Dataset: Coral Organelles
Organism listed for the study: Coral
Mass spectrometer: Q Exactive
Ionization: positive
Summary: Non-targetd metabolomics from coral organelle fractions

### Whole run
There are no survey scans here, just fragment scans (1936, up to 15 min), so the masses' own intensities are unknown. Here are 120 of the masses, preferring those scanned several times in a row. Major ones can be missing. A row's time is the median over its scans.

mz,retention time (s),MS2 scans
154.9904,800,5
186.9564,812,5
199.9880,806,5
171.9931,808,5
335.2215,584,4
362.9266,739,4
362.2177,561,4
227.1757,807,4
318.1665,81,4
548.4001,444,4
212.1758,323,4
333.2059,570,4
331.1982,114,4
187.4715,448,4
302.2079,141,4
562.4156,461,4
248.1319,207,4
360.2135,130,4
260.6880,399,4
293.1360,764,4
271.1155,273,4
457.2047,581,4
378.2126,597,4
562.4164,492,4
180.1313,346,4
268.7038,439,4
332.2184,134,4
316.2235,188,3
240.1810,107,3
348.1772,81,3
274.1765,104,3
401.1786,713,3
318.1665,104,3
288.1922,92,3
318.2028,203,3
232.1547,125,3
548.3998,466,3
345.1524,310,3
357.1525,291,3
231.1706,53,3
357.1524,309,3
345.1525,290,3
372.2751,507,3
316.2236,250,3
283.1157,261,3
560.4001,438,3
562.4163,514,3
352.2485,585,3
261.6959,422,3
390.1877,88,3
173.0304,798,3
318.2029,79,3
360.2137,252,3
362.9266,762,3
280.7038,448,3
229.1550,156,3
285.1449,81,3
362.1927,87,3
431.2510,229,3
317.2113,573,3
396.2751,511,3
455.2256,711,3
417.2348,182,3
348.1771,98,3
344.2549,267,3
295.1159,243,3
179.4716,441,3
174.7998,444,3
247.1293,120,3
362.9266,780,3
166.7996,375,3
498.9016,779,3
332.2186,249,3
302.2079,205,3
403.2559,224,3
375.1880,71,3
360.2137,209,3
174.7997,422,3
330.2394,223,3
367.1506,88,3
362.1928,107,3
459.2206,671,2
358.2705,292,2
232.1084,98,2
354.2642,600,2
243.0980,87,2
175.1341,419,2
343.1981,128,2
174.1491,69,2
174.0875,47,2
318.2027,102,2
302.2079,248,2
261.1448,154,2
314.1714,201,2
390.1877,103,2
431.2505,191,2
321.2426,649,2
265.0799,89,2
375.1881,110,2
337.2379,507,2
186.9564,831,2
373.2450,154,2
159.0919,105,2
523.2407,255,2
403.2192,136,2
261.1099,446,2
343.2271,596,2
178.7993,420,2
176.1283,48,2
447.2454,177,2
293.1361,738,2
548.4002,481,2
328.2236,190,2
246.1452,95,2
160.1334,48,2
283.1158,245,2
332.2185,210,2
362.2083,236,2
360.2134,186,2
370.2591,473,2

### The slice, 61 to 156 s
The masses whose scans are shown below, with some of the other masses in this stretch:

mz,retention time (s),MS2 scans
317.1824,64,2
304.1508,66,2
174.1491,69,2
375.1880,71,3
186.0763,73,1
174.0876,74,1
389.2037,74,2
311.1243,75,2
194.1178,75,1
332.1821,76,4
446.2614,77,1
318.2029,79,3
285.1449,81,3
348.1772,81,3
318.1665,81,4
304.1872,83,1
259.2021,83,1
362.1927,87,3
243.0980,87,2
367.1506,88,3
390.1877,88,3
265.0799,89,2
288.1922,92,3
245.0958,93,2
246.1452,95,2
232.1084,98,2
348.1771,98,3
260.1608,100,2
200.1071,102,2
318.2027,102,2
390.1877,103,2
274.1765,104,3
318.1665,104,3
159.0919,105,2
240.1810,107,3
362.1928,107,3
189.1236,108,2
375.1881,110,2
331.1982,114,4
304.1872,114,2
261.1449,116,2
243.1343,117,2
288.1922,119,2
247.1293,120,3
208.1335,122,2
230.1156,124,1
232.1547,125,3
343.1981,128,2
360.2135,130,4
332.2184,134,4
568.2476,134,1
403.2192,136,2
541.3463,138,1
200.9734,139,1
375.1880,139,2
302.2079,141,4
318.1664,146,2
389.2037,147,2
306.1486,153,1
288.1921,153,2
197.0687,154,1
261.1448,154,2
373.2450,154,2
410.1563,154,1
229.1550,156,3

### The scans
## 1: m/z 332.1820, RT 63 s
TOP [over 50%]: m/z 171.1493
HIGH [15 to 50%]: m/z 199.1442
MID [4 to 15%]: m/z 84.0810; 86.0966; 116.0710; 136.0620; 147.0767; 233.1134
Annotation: [M+H]+ of C14H25N3O6; a weak lead is Val-Val-Asp, CC(C)C(N)C(=O)NC(C(=O)NC(CC(=O)O)C(=O)O)C(C)C or something close to it. Estimated probability 0.50. Likely class: Polypeptides.
Chance of each structure for C14H25N3O6 [M+H]+: Val-Val-Asp, CC(C)C(N)C(=O)NC(C(=O)NC(CC(=O)O)C(=O)O)C(C)C 0.35; none of these 0.65
Peak assignments: m/z 233.1134 C9H17N2O5+ (loss of C5H9NO); m/z 199.1442 C10H19N2O2+; m/z 171.1493 C9H19N2O+; m/z 147.0767 C5H11N2O3+; m/z 116.0710 C5H10NO2+; m/z 86.0966 C5H12N+; m/z 84.0810 C5H10N+

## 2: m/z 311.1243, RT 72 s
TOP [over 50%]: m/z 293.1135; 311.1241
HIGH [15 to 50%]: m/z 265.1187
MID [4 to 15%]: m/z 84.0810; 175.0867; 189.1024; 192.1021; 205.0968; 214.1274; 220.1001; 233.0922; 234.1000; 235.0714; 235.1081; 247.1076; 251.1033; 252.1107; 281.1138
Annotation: C14H19N2O6+; most likely C14H18N2O6 as [M+H]+. No structure assigned. Estimated probability 0.84.
Peak assignments: m/z 311.1241 C14H19N2O6+ precursor; m/z 293.1135 C14H17N2O5+ (loss of H2O); m/z 281.1138 C13H17N2O5+ (loss of CH2O); m/z 265.1187 C13H17N2O4+ (loss of CH2O2); m/z 251.1033 C12H15N2O4+ (loss of C2H4O2); m/z 247.1076 C13H15N2O3+ (loss of CH2O2 + H2O); m/z 235.1081 C12H15N2O3+ (loss of C2H4O3); m/z 235.0714 C11H11N2O4+ (loss of C3H8O2); m/z 234.1000 C12H14N2O3+•; m/z 233.0922 C12H13N2O3+ (loss of C2H6O3); m/z 205.0968 C11H13N2O2+; m/z 192.1021 C11H14NO2+; m/z 189.1024 C11H13N2O+; m/z 175.0867 C10H11N2O+; m/z 84.0810 C5H10N+

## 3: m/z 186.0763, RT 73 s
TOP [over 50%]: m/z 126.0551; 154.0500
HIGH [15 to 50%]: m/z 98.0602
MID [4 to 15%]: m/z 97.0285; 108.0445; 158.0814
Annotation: Ion formula C8H12NO4+; adduct and structure open. Estimated probability 1.00.
Peak assignments: m/z 158.0814 C7H12NO3+ (loss of CO); m/z 154.0500 C7H8NO3+ (loss of CH4O); m/z 126.0551 C6H8NO2+ (loss of C2H4O2); m/z 108.0445 C6H6NO+ (loss of C2H6O3); m/z 98.0602 C5H8NO+ (loss of C3H4O3); m/z 97.0285 C5H5O2+ (loss of C3H7NO2)

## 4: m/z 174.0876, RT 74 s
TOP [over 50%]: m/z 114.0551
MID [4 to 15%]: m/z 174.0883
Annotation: C6H12N3O3+; most likely C6H11N3O3 as [M+H]+. No structure assigned. Estimated probability 0.81.
Chance of each structure for C6H11N3O3 [M+H]+: 2-oxoarginine, N=C(N)NCCCC(=O)C(=O)O 0.34; none of these 0.66
Peak assignments: m/z 174.0883 C6H12N3O3+ precursor; m/z 114.0551 C5H8NO2+ (loss of CH4N2O)

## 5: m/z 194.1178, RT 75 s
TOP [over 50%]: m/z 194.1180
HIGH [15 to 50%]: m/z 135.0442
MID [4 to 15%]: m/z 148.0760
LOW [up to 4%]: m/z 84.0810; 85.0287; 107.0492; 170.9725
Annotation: Ion formula C11H16NO2+; adduct and structure open. Estimated probability 1.00.
Peak assignments: m/z 194.1180 C11H16NO2+ precursor; m/z 148.0760 C9H10NO+ (loss of C2H6O); m/z 135.0442 C8H7O2+ (loss of C3H9N); m/z 107.0492 C7H7O+ (loss of C4H9NO); m/z 85.0287 C4H5O2+; m/z 84.0810 C5H10N+

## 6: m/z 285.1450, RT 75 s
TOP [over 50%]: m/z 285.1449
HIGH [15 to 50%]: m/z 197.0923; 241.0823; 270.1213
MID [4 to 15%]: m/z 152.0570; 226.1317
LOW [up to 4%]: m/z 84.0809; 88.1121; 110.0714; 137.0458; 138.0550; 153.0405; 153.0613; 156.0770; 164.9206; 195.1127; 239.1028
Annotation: Tentative: Palythene (C13H20N2O5, [M+H]+), C1(OC)=C(NC=CC)CC(O)(CO)CC1=NCC(=O)O, or a close isomer. Alternative with the same formula: CCC=NC1=C(OC)C(=NCC(=O)O)CC(O)(CO)C1. Class: Carboxylic acids and derivatives.
Peak assignments: m/z 285.1449 C13H21N2O5+ precursor; m/z 270.1213 C12H18N2O5+•; m/z 241.0823 C10H13N2O5+ (loss of C3H8); m/z 239.1028 C11H15N2O4+ (loss of C2H6O); m/z 226.1317 C11H18N2O3+•; m/z 197.0923 C9H13N2O3+ (loss of C4H8O2); m/z 195.1127 C10H15N2O2+ (loss of C3H6O3); m/z 138.0550 C7H8NO2+

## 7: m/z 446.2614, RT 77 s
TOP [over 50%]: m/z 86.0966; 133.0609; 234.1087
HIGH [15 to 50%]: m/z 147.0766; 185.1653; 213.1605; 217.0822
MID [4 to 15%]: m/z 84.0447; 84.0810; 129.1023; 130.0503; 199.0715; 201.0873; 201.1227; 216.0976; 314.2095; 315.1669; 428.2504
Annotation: C19H36N5O7+; most likely C19H35N5O7 as [M+H]+. No structure assigned. Estimated probability 0.98.
Peak assignments: m/z 428.2504 C19H34N5O6+ (loss of H2O); m/z 315.1669 C13H23N4O5+; m/z 234.1087 C8H16N3O5+; m/z 217.0822 C8H13N2O5+; m/z 216.0976 C8H14N3O4+; m/z 213.1605 C11H21N2O2+; m/z 201.1227 C9H17N2O3+; m/z 201.0873 C8H13N2O4+; m/z 199.0715 C8H11N2O4+; m/z 185.1653 C10H21N2O+; m/z 147.0766 C5H11N2O3+; m/z 133.0609 C4H9N2O3+; m/z 130.0503 C5H8NO3+; m/z 129.1023 C6H13N2O+; m/z 86.0966 C5H12N+; m/z 84.0810 C5H10N+; m/z 84.0447 C4H6NO+

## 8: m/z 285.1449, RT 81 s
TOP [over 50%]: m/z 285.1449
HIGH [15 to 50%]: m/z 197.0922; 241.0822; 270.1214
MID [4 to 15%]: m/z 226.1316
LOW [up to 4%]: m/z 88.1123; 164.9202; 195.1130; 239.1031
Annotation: C13H20N2O5, seen as [M+H]+. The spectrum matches Palythene, CC=CNC1=C(OC)C(=NCC(=O)O)CC(O)(CO)C1 (MSI level 2). The isomer CCC=NC1=C(OC)C(=NCC(=O)O)CC(O)(CO)C1 fits about as well. Compound class: Organic acids and derivatives > Carboxylic acids and derivatives.
Peak assignments: m/z 285.1449 C13H21N2O5+ precursor; m/z 270.1214 C12H18N2O5+•; m/z 241.0822 C10H13N2O5+ (loss of C3H8); m/z 239.1031 C11H15N2O4+ (loss of C2H6O); m/z 226.1316 C11H18N2O3+•; m/z 197.0922 C9H13N2O3+ (loss of C4H8O2); m/z 195.1130 C10H15N2O2+ (loss of C3H6O3)

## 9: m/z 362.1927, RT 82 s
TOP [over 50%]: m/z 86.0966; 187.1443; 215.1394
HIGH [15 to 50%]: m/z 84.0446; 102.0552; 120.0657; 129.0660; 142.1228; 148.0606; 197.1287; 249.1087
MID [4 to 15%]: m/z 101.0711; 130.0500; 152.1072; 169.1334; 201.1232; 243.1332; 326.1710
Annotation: C15H28N3O7+; most likely C15H27N3O7 as [M+H]+. No structure assigned. Estimated probability 0.99. Likely class: Polypeptides.
Chance of each structure for C15H27N3O7 [M+H]+: Leu-Thr-Glu, CC(C)CC(N)C(=O)NC(C(=O)NC(CCC(=O)O)C(=O)O)C(C)O 0.12; Ile-Thr-Glu, CCC(C)C(N)C(=O)NC(C(=O)NC(CCC(=O)O)C(=O)O)C(C)O 0.09; none of these 0.79
Peak assignments: m/z 326.1710 C15H24N3O5+ (loss of 2 H2O); m/z 249.1087 C9H17N2O6+; m/z 243.1332 C11H19N2O4+; m/z 215.1394 C10H19N2O3+; m/z 201.1232 C9H17N2O3+; m/z 197.1287 C10H17N2O2+; m/z 187.1443 C9H19N2O2+; m/z 169.1334 C9H17N2O+; m/z 152.1072 C9H14NO+; m/z 148.0606 C5H10NO4+; m/z 142.1228 C8H16NO+; m/z 130.0500 C5H8NO3+; m/z 129.0660 C5H9N2O2+; m/z 120.0657 C4H10NO3+; m/z 102.0552 C4H8NO2+; m/z 101.0711 C4H9N2O+; m/z 86.0966 C5H12N+; m/z 84.0446 C4H6NO+

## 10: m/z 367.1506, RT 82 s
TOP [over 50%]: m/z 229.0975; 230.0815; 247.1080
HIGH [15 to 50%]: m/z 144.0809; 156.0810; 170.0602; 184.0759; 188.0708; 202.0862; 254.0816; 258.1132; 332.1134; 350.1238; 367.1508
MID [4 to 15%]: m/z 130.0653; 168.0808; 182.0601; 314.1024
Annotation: Best formula C17H22N2O7 as [M+H]+; not identified further.
Peak assignments: m/z 367.1508 C17H23N2O7+ precursor; m/z 350.1238 C17H20NO7+ (loss of NH3); m/z 332.1134 C17H18NO6+ (loss of H2O + NH3); m/z 314.1024 C17H16NO5+ (loss of 2 H2O + NH3); m/z 258.1132 C15H16NO3+; m/z 254.0816 C15H12NO3+; m/z 247.1080 C13H15N2O3+; m/z 230.0815 C13H12NO3+; m/z 229.0975 C13H13N2O2+; m/z 202.0862 C12H12NO2+; m/z 188.0708 C11H10NO2+; m/z 184.0759 C12H10NO+; m/z 182.0601 C12H8NO+; m/z 170.0602 C11H8NO+; m/z 168.0808 C12H10N+; m/z 156.0810 C11H10N+; m/z 144.0809 C10H10N+; m/z 130.0653 C9H8N+

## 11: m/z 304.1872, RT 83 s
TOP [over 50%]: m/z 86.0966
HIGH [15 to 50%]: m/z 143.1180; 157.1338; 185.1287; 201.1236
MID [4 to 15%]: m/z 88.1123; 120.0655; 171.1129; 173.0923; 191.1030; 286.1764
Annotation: C13H26N3O5+; most likely C13H25N3O5 as [M+H]+. No structure assigned. Estimated probability 0.98. Likely class: Polypeptides.
Peak assignments: m/z 286.1764 C13H24N3O4+ (loss of H2O); m/z 201.1236 C9H17N2O3+; m/z 191.1030 C7H15N2O4+; m/z 185.1287 C9H17N2O2+; m/z 173.0923 C7H13N2O3+; m/z 171.1129 C8H15N2O2+; m/z 157.1338 C8H17N2O+; m/z 143.1180 C7H15N2O+; m/z 120.0655 C4H10NO3+; m/z 88.1123 C5H14N+; m/z 86.0966 C5H12N+

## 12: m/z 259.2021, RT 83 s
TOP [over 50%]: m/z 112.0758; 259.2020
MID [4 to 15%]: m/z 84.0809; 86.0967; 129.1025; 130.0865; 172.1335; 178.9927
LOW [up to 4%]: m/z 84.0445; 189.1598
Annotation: Ion formula probably C13H27N2O3+. Estimated probability 0.83.
Peak assignments: m/z 259.2020 C13H27N2O3+ precursor; m/z 189.1598 C9H21N2O2+ (loss of C4H6O); m/z 172.1335 C9H18NO2+ (loss of C4H9NO); m/z 130.0865 C6H12NO2+; m/z 129.1025 C6H13N2O+; m/z 112.0758 C6H10NO+; m/z 86.0967 C5H12N+; m/z 84.0809 C5H10N+; m/z 84.0445 C4H6NO+

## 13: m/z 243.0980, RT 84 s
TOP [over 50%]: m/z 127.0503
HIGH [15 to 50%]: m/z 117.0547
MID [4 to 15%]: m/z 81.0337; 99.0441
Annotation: Level 2: Thymidine | C10H14N2O5 | [M+H]+ | c1(=O)[nH]c(=O)c(C)cn1C1CC(O)C(CO)O1 Stereochemistry is not determined. Belongs to Nucleosides, nucleotides, and analogues > Pyrimidine nucleosides.
Peak assignments: m/z 127.0503 C5H7N2O2+ (piece *n1cc(C)c(=O)[nH]c1=O); m/z 117.0547 C5H9O3+ (piece *C1CC(O)C(CO)O1); m/z 99.0441 C5H7O2+; m/z 81.0337 C5H5O+

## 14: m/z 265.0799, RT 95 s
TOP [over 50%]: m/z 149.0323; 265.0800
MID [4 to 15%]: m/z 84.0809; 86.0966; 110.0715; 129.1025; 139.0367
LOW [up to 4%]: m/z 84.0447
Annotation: Elutes with scan 13, and the two masses fit one molecule, C10H14N2O5, as [M+H]+ there and [M+Na]+ here. Likely Thymidine, Cc1cn(C2CC(O)C(CO)O2)c(=O)[nH]c1=O or a close isomer (C10H14N2O5, [M+Na]+). Estimated probability 0.75. Likely class: Pyrimidine nucleosides.
Chance of each structure for C10H14N2O5 [M+Na]+: Thymidine, Cc1cn(C2CC(O)C(CO)O2)c(=O)[nH]c1=O 0.49; Cc1cn(C2OCC(O)C2CO)c(=O)nc1O 0.04; none of these 0.47
Peak assignments: m/z 265.0800 C10H14N2NaO5+ precursor; m/z 149.0323 C5H6N2NaO2+; m/z 139.0367 C5H8NaO3+; m/z 129.1025 C6H13N2O+; m/z 86.0966 C5H12N+; m/z 84.0809 C5H10N+; m/z 84.0447 C4H6NO+

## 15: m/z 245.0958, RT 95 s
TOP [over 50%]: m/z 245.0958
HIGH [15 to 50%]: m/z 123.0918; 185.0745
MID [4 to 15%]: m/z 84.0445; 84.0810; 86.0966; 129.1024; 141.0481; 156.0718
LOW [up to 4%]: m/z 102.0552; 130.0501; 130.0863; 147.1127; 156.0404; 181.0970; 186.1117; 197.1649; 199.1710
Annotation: C10H17N2O3S+; most likely C10H16N2O3S as [M+H]+. No structure assigned. Estimated probability 0.75.
Peak assignments: m/z 245.0958 C10H17N2O3S+ precursor; m/z 186.1117 C9H16NO3+ (loss of CHNS); m/z 185.0745 C8H13N2OS+ (loss of C2H4O2); m/z 181.0970 C9H13N2O2+ (loss of CH4OS); m/z 147.1127 C6H15N2O2+ (loss of C4H2OS); m/z 141.0481 C6H9N2S+; m/z 130.0863 C6H12NO2+; m/z 130.0501 C5H8NO3+; m/z 129.1024 C6H13N2O+; m/z 123.0918 C7H11N2+; m/z 102.0552 C4H8NO2+; m/z 86.0966 C5H12N+; m/z 84.0810 C5H10N+; m/z 84.0445 C4H6NO+

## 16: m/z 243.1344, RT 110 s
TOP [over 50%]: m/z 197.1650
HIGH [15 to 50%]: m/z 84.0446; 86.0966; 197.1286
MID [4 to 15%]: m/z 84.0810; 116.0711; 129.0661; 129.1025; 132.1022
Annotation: Ion formula C11H19N2O4+; adduct and structure open. Estimated probability 0.99. Likely class: Carboxylic acids and derivatives.
Chance of each structure for C11H18N2O4 [M+H]+: Pyroglutamylleucine, CC(C)CC(NC(=O)C1CCC(=O)N1)C(=O)O 0.12; PyroglutamylIsoleucine, CCC(C)C(NC(=O)C1CCC(=O)N1)C(=O)O 0.08; 3-(5-butan-2-yl-3,6-dioxopiperazin-2-yl)propanoic acid, CCC(C)C1NC(=O)C(CCC(=O)O)NC1=O 0.04; none of these 0.76
Peak assignments: m/z 197.1286 C10H17N2O2+ (loss of CH2O2); m/z 132.1022 C6H14NO2+; m/z 129.1025 C6H13N2O+; m/z 129.0661 C5H9N2O2+; m/z 116.0711 C5H10NO2+; m/z 86.0966 C5H12N+; m/z 84.0810 C5H10N+; m/z 84.0446 C4H6NO+

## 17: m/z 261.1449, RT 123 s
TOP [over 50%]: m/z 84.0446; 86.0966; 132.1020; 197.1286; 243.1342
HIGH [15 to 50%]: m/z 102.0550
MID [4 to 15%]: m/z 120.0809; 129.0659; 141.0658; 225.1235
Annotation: Ion formula C11H21N2O5+; adduct and structure open. Estimated probability 1.00. Likely class: Carboxylic acids and derivatives.
Peak assignments: m/z 243.1342 C11H19N2O4+ (loss of H2O); m/z 225.1235 C11H17N2O3+ (loss of 2 H2O); m/z 197.1286 C10H17N2O2+ (loss of CH2O2 + H2O); m/z 141.0658 C6H9N2O2+; m/z 132.1020 C6H14NO2+; m/z 129.0659 C5H9N2O2+; m/z 120.0809 C8H10N+; m/z 102.0550 C4H8NO2+; m/z 86.0966 C5H12N+; m/z 84.0446 C4H6NO+

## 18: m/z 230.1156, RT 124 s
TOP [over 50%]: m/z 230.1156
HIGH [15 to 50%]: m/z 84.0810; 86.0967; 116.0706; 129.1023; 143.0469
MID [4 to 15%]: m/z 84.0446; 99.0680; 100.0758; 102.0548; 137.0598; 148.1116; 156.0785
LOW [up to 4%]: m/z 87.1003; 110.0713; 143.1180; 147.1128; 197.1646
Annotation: Ion formula C12H17NNaO2+; adduct and structure open. This ion alone may not settle the call. Estimated probability 0.98.
Peak assignments: m/z 230.1156 C12H17NNaO2+ precursor; m/z 156.0785 C9H11NNa+ (loss of C3H6O2); m/z 148.1116 C10H14N+ (loss of C2H3NaO2); m/z 143.0469 C8H8NaO+ (loss of C4H9NO); m/z 137.0598 C8H9O2+ (loss of C4H8NNa); m/z 116.0706 C5H10NO2+; m/z 102.0548 C4H8NO2+; m/z 100.0758 C5H10NO+; m/z 86.0967 C5H12N+; m/z 84.0810 C5H10N+; m/z 84.0446 C4H6NO+

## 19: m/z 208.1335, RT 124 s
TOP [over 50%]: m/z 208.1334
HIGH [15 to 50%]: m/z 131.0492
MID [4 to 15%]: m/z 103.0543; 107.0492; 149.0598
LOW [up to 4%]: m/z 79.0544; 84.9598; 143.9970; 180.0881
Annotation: Ion formula C12H18NO2+; adduct and structure open. Estimated probability 1.00.
Peak assignments: m/z 208.1334 C12H18NO2+ precursor; m/z 149.0598 C9H9O2+ (loss of C3H9N); m/z 131.0492 C9H7O+; m/z 107.0492 C7H7O+; m/z 103.0543 C8H7+; m/z 79.0544 C6H7+

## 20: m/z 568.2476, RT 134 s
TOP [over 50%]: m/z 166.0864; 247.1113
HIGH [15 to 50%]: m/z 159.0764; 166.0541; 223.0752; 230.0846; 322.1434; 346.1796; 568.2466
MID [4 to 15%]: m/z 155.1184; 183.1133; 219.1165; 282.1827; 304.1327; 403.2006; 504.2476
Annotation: Tentative formulas, best first: C30H38N3O6S+, score 0.26. Small ions: 159.0764 C6H11N2O3+, 155.1184 C8H15N2O+.

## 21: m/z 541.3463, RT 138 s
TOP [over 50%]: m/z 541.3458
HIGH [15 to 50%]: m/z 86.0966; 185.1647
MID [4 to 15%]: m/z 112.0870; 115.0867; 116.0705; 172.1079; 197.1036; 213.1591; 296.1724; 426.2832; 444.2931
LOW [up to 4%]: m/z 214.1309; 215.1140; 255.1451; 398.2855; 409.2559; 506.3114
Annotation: Small ions: 172.1079 C7H14N3O2+, 116.0705 C5H10NO2+, 115.0867 C5H11N2O+, 112.0870 C5H10N3+, 86.0966 C5H12N+.

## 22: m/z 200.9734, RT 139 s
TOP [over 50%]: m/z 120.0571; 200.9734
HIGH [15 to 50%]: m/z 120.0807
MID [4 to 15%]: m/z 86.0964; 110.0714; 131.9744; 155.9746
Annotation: Not annotated.

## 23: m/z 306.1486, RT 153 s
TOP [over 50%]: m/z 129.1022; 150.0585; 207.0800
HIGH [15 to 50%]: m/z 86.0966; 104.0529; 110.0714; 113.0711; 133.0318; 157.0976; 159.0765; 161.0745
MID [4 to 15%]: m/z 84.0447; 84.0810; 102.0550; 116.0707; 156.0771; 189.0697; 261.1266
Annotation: [M+H]+ of C12H23N3O4S; a weak lead is Val-Gly-Met, CSCCC(NC(=O)CNC(=O)C(N)C(C)C)C(=O)O or something close to it. Estimated probability 0.69. Likely class: Carboxylic acids and derivatives.
Peak assignments: m/z 261.1266 C11H21N2O3S+ (loss of CH3NO); m/z 207.0800 C7H15N2O3S+ (loss of C5H9NO); m/z 189.0697 C7H13N2O2S+; m/z 161.0745 C6H13N2OS+; m/z 159.0765 C6H11N2O3+; m/z 157.0976 C7H13N2O2+; m/z 156.0771 C6H10N3O2+; m/z 150.0585 C5H12NO2S+; m/z 133.0318 C5H9O2S+; m/z 129.1022 C6H13N2O+; m/z 116.0707 C5H10NO2+; m/z 113.0711 C5H9N2O+; m/z 110.0714 C5H8N3+; m/z 104.0529 C4H10NS+; m/z 102.0550 C4H8NO2+; m/z 86.0966 C5H12N+; m/z 84.0810 C5H10N+; m/z 84.0447 C4H6NO+

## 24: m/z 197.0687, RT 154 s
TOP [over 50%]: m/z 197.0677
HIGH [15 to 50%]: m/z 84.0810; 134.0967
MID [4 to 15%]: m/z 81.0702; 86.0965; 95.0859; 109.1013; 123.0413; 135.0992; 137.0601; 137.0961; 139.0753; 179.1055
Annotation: Ion formula C10H10N2NaO+; adduct and structure open. This ion alone may not settle the call.

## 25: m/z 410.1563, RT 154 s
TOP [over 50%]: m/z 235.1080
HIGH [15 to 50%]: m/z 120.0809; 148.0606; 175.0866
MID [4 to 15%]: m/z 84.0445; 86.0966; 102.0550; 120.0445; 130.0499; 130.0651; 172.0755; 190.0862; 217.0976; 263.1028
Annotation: Likely Asp-Phe-Glu, NC(CC(=O)O)C(=O)NC(Cc1ccccc1)C(=O)NC(CCC(=O)O)C(=O)O or a close isomer (C18H23N3O8, [M+H]+). Estimated probability 0.71.
Peak assignments: m/z 263.1028 C13H15N2O4+; m/z 235.1080 C12H15N2O3+; m/z 217.0976 C12H13N2O2+; m/z 190.0862 C11H12NO2+; m/z 175.0866 C10H11N2O+; m/z 172.0755 C11H10NO+; m/z 148.0606 C5H10NO4+; m/z 130.0651 C9H8N+; m/z 130.0499 C5H8NO3+; m/z 120.0809 C8H10N+; m/z 120.0445 C7H6NO+; m/z 102.0550 C4H8NO2+; m/z 86.0966 C5H12N+; m/z 84.0445 C4H6NO+

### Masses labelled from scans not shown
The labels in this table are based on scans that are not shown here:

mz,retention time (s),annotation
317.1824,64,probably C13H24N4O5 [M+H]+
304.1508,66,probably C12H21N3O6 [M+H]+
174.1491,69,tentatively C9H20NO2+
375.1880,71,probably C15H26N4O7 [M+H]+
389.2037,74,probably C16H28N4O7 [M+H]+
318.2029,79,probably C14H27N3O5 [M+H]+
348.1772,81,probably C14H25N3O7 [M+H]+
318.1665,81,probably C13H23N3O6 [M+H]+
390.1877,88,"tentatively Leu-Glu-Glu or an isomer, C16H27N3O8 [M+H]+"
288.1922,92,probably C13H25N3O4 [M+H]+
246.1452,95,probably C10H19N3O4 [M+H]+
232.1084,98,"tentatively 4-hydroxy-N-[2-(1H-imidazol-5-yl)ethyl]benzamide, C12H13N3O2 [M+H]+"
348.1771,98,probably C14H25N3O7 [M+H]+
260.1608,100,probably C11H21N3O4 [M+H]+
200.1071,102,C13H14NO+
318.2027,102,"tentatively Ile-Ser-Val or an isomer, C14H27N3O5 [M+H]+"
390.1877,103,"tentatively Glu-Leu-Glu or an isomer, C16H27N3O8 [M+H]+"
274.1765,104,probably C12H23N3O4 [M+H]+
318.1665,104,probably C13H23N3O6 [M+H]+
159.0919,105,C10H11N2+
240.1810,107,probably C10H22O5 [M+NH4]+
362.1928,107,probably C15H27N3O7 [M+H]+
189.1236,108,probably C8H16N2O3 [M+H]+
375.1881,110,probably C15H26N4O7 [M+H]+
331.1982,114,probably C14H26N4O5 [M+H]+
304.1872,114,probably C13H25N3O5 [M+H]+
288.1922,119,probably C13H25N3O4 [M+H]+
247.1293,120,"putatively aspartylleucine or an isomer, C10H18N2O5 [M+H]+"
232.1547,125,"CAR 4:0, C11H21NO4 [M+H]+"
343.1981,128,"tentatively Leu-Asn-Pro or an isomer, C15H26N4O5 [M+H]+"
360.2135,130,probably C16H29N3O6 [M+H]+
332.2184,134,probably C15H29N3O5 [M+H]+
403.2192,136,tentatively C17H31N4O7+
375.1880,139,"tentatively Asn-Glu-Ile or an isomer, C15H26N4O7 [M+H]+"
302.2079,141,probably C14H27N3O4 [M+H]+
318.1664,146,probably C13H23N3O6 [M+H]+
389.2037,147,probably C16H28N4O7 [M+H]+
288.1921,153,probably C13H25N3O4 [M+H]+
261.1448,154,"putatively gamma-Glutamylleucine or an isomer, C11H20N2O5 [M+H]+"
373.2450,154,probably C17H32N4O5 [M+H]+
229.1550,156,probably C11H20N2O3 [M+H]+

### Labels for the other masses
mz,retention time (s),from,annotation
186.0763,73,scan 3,C8H12NO4+
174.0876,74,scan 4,probably C6H11N3O3 [M+H]+
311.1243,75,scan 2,probably C14H18N2O6 [M+H]+
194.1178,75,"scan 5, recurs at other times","C11H16NO2+ (perhaps background, or a peak's tail)"
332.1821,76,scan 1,"tentatively Val-Val-Asp or an isomer, C14H25N3O6 [M+H]+"
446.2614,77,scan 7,probably C19H35N5O7 [M+H]+
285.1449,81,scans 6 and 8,"putatively Palythene or an isomer, C13H20N2O5 [M+H]+"
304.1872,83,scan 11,probably C13H25N3O5 [M+H]+
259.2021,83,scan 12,tentatively C13H27N2O3+
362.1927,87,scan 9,probably C15H27N3O7 [M+H]+
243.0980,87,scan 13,"putatively Thymidine, C10H14N2O5 [M+H]+"
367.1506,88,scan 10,probably C17H22N2O7 [M+H]+
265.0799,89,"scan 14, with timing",probably [M+Na]+ of the molecule that gives 243.0980 (putatively Thymidine)
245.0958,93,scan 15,probably C10H16N2O3S [M+H]+
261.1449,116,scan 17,C11H21N2O5+
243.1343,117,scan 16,C11H19N2O4+
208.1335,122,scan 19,C12H18NO2+
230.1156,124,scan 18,probably C12H17NNaO2+
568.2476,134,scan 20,unassigned
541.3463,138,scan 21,unassigned
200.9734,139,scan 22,unassigned
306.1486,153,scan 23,"tentatively Val-Gly-Met or an isomer, C12H23N3O4S [M+H]+"
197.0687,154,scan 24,probably C10H10N2NaO+
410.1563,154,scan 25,"likely Asp-Phe-Glu or an isomer, C18H23N3O8 [M+H]+"

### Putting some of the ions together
- At 87 s, 2 masses probably come from one molecule, putatively Thymidine (C10H14N2O5): 243.0980 [M+H]+ and 265.0799 [M+Na]+.